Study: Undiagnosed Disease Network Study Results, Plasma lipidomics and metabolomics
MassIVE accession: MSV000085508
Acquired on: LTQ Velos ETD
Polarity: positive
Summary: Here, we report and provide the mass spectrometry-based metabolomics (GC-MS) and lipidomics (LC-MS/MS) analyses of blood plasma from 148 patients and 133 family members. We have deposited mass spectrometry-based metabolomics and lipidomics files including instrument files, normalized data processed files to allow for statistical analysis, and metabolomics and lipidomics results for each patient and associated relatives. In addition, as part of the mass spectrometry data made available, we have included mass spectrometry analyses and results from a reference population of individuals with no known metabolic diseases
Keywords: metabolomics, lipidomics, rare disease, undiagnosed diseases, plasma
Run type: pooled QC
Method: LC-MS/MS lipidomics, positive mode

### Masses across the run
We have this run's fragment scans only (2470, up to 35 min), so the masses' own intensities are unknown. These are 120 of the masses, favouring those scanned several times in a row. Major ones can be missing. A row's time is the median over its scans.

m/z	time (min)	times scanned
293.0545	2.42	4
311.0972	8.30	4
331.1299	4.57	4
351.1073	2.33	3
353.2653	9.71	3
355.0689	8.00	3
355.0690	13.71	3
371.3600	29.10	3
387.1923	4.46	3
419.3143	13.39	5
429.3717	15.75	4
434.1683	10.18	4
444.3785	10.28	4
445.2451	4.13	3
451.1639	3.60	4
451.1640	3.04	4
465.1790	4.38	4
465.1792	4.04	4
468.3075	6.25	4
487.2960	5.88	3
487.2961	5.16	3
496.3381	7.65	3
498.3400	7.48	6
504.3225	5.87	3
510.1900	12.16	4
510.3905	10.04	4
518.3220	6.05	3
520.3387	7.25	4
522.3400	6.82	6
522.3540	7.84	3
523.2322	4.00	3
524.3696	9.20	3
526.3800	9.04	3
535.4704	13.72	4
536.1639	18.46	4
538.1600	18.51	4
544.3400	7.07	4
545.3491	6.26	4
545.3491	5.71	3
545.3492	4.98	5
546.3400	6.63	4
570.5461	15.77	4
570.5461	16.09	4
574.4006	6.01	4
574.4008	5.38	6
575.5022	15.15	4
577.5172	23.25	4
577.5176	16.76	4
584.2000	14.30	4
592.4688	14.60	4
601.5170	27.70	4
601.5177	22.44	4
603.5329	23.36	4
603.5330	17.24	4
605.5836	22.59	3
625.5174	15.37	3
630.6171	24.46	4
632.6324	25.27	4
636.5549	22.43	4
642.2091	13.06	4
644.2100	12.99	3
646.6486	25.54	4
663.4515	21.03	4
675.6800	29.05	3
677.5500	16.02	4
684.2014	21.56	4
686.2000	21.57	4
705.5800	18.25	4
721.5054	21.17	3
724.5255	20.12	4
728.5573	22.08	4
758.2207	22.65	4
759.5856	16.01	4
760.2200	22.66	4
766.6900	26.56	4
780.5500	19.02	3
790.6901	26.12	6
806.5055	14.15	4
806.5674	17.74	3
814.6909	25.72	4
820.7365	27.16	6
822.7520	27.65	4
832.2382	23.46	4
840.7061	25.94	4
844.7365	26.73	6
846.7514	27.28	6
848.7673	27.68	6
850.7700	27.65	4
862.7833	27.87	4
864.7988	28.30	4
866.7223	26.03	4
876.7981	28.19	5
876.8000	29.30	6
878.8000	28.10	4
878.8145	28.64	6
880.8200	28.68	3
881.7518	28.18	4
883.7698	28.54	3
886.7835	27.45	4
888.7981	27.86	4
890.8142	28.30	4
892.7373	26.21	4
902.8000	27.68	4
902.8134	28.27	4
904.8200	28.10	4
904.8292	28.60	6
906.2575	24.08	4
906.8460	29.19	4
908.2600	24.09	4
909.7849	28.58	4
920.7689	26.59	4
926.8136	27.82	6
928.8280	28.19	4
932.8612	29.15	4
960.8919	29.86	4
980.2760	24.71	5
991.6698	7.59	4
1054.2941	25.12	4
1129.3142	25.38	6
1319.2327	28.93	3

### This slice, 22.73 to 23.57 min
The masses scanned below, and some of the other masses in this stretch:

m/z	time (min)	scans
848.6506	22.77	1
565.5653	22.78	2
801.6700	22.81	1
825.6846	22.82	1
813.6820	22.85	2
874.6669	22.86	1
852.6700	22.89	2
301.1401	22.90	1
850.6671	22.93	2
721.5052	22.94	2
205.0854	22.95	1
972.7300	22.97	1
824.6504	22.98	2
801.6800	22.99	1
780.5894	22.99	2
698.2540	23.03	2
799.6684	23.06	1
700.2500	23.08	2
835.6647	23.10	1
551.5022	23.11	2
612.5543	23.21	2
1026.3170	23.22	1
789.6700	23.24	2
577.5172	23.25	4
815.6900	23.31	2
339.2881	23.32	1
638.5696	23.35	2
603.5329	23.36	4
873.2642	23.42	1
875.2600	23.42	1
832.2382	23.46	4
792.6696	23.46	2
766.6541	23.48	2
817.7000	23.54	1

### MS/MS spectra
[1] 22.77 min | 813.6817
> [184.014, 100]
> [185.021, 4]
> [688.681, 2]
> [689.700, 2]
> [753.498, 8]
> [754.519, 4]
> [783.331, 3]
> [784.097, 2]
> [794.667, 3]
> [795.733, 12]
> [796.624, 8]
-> Lipid SM 42:2;O2 (C47H93N2O6P, [M+H]+); chains and positions are not fixed. This scan alone may not settle the call.
Annotated peaks:
- 185.021 C4H10O6P+

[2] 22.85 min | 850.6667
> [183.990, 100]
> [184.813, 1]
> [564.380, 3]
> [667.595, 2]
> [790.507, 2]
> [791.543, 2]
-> Best ion formula, uncertain: C50H93NO7P+. This scan alone may not settle the call.

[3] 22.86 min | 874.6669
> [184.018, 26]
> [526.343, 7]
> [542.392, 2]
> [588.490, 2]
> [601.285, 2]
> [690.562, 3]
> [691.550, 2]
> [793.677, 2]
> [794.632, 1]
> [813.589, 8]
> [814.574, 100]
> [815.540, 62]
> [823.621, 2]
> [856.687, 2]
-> Best ion formula, uncertain: C52H93NO7P+. This scan alone may not settle the call. Much of the strong signal is not assigned to this ion.

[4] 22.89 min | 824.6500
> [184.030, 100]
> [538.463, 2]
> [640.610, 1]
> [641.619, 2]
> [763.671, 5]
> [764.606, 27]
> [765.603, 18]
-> Best ion formula, uncertain: C48H91NO7P+. This scan alone may not settle the call.
Annotated peaks:
- 764.606 C46H85O6P+•
- 765.603 C45H84NO6P+•

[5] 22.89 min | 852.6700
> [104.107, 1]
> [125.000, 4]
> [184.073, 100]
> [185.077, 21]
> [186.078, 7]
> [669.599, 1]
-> Best ion formula, uncertain: C50H93NO7P+. The selected precursor is its M+2 isotope peak.

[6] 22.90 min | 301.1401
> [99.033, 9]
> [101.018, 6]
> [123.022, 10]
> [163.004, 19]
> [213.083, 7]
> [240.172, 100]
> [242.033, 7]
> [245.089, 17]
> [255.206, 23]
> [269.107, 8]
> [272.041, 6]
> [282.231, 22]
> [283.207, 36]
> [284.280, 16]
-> Ion formula C16H22NaO4+; adduct and structure open. Another ion of the same compound would help confirm this.

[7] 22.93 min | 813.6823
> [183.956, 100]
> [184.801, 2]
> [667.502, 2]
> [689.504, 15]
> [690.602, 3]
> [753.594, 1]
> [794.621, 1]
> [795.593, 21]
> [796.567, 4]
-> Best ion formula, uncertain: C47H94N2O6P+. This scan alone may not settle the call.

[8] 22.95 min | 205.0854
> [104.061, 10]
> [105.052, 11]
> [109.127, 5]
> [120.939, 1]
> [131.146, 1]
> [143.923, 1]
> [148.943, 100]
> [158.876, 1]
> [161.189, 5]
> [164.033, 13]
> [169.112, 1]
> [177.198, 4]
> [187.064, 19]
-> Best ion formula, uncertain: C12H13O3+. This scan alone may not settle the call. Much of the strong signal is not assigned to this ion.

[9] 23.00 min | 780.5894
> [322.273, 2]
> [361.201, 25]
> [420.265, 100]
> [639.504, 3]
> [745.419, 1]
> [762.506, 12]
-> Ion formula C45H83NO7P+; adduct and structure open. Likely class: Glycerophospholipids. This scan alone may not settle the call.
Annotated peaks:
- 420.265 C24H39NO3P+

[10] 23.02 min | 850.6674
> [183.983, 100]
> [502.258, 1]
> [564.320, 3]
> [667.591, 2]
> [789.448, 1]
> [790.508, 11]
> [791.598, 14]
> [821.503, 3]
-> Ion formula C50H93NO7P+; adduct and structure open. This scan alone may not settle the call. Much of the strong signal is not assigned to this ion.

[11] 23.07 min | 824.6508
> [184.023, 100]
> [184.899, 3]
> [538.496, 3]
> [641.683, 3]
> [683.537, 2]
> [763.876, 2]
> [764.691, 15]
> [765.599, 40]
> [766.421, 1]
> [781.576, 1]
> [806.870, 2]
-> Best ion formula, uncertain: C48H91NO7P+.

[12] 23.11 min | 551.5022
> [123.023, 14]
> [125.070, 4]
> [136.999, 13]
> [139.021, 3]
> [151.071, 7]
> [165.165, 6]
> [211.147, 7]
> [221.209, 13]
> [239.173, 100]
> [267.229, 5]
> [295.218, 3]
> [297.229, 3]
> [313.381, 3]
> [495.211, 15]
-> Ion formula C35H67O4+; adduct and structure open. This scan alone may not settle the call. Much of the strong signal is not assigned to this ion.

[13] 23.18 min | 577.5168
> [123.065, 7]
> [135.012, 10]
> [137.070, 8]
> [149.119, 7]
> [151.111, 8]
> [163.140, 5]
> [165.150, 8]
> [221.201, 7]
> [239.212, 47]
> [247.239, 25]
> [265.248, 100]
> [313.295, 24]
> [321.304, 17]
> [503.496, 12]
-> Ion formula C37H69O4+; adduct and structure open. This scan alone may not settle the call. Much of the strong signal is not assigned to this ion.

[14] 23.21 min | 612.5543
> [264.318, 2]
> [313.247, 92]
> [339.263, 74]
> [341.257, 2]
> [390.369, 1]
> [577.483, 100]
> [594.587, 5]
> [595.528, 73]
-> Ion formula C37H74NO5+; adduct and structure open. This scan alone may not settle the call. Much of the strong signal is not assigned to this ion.

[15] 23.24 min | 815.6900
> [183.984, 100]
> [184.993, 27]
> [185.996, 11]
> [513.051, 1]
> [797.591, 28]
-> Best ion formula, uncertain: C47H94N2O6P+. The selected precursor is its M+2 isotope peak.

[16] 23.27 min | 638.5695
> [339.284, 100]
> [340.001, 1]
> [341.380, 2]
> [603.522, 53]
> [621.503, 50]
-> Best ion formula, uncertain: C39H76NO5+. Much of the strong signal is not assigned to this ion.

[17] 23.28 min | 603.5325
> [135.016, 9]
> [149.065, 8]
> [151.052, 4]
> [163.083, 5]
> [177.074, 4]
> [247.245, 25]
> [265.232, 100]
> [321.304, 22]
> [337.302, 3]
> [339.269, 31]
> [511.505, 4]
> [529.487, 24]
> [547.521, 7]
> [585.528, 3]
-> Best ion formula, uncertain: C39H71O4+. This scan alone may not settle the call. Much of the strong signal is not assigned to this ion.

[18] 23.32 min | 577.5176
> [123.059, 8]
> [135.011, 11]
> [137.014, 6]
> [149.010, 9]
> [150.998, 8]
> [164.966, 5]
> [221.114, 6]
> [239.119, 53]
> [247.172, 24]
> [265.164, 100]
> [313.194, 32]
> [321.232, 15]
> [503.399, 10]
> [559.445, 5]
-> Ion formula C37H69O4+; adduct and structure open. This scan alone may not settle the call. Much of the strong signal is not assigned to this ion.

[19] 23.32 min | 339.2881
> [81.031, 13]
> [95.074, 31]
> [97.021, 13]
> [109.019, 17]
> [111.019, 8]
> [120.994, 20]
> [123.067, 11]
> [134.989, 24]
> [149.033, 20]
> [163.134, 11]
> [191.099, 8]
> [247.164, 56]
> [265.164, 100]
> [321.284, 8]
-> Ion formula C21H39O3+; adduct and structure open. This scan alone may not settle the call. Much of the strong signal is not assigned to this ion.

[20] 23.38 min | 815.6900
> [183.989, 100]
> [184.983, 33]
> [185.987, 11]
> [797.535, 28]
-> Tentatively the lipid SM 42:2;O2 (C47H93N2O6P, [M+H]+). The selected precursor is its M+2 isotope peak.

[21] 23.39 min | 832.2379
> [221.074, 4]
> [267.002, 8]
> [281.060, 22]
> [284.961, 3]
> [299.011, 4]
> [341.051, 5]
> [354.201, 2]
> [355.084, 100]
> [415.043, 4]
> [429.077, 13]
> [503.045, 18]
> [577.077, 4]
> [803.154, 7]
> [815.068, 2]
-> Likely siloxane background ion. This scan alone may not settle the call.

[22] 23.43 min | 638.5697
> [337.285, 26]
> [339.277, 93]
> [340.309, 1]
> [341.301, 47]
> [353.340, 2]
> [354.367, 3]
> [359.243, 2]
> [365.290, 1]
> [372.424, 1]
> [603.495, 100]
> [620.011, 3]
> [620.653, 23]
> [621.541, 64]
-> Best ion formula, uncertain: C39H76NO5+. This scan alone may not settle the call. Much of the strong signal is not assigned to this ion.

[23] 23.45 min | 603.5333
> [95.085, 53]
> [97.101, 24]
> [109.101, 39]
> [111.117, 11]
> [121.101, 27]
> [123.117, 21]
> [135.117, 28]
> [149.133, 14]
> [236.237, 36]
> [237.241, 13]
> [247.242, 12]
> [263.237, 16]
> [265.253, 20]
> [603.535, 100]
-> C39H71O4+; most likely C39H72O5 as [M+H-H2O]+. No structure assigned. Likely class: Glycerolipids.
Annotated peaks:
- 95.085 C7H11+
- 97.101 C7H13+
- 109.101 C8H13+
- 111.117 C8H15+
- 121.101 C9H13+
- 123.117 C9H15+
- 135.117 C10H15+
- 149.133 C11H17+
- 247.242 C18H31+
- 263.237 C18H31O+
- 265.253 C18H33O+
- 603.535 precursor

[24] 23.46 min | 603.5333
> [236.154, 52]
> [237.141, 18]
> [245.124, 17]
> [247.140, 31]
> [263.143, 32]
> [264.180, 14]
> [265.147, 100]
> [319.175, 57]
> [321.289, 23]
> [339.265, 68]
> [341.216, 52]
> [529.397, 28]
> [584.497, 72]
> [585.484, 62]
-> Ion formula C39H71O4+; adduct and structure open. This scan alone may not settle the call. Much of the strong signal is not assigned to this ion.

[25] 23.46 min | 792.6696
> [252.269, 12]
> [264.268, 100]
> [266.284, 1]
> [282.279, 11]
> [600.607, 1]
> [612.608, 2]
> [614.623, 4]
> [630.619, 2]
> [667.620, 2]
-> Likely the lipid HexCer 42:2;O2 (C48H91NO8, [M+H-H2O]+).
Annotated peaks:
- 252.269 C17H34N+
- 264.268 C18H34N+
- 282.279 C18H36NO+
- 614.623 C42H80NO+

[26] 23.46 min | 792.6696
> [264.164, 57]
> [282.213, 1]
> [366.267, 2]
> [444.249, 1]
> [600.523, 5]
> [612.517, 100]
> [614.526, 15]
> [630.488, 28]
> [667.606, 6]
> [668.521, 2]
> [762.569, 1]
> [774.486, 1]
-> Likely the lipid HexCer 42:2;O2 (C48H91NO8, [M+H-H2O]+). This scan alone may not settle the call.
Annotated peaks:
- 612.517 C36H70NO6+
- 614.526 C40H70O4+•

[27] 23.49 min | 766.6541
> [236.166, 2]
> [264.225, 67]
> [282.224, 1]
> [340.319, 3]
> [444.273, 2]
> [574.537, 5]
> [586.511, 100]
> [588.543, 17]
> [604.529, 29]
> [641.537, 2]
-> Best ion formula, uncertain: C46H88NO7+. This scan alone may not settle the call. Much of the strong signal is not assigned to this ion.

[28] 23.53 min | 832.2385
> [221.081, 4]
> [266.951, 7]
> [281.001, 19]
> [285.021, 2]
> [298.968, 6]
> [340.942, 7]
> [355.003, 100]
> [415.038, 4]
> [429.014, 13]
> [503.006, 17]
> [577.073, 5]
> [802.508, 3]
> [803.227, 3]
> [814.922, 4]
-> Likely siloxane background ion. This scan alone may not settle the call.

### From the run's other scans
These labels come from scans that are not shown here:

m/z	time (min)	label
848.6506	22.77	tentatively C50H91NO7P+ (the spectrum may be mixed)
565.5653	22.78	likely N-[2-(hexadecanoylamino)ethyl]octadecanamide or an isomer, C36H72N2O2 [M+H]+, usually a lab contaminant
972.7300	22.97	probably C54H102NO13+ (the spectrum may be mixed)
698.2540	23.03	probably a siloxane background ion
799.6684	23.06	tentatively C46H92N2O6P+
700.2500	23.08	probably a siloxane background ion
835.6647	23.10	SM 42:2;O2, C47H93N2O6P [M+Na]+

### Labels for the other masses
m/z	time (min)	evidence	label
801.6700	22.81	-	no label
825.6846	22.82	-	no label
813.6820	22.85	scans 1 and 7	likely SM 42:2;O2, C47H93N2O6P [M+H]+
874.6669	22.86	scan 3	tentatively C52H93NO7P+ (the spectrum may be mixed)
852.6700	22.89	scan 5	perhaps an isotope peak of C50H93NO7P+
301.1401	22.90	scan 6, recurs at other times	probably C16H22NaO4+ (perhaps background, or a peak's tail)
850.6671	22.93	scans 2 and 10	tentatively C50H93NO7P+
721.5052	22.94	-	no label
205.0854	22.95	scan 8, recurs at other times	tentatively C12H13O3+ (the spectrum may be mixed) (perhaps background, or a peak's tail)
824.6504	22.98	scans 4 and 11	tentatively C48H91NO7P+
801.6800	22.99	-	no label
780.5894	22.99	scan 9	probably C45H83NO7P+
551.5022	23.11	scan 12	probably C35H67O4+ (the spectrum may be mixed)
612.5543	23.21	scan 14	probably C37H74NO5+ (the spectrum may be mixed)
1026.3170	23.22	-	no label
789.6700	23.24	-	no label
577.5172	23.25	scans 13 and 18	probably C37H69O4+ (the spectrum may be mixed)
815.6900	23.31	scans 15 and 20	perhaps an isotope peak of C47H94N2O6P+
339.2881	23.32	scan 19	probably C21H39O3+ (the spectrum may be mixed)
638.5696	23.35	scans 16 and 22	tentatively C39H76NO5+ (the spectrum may be mixed)
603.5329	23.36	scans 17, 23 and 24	probably C39H72O5 [M+H-H2O]+
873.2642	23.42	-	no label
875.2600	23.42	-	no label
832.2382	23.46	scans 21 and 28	probably a siloxane background ion
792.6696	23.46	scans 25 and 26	likely HexCer 42:2;O2, C48H91NO8 [M+H-H2O]+
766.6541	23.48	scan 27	tentatively C46H88NO7+ (the spectrum may be mixed)
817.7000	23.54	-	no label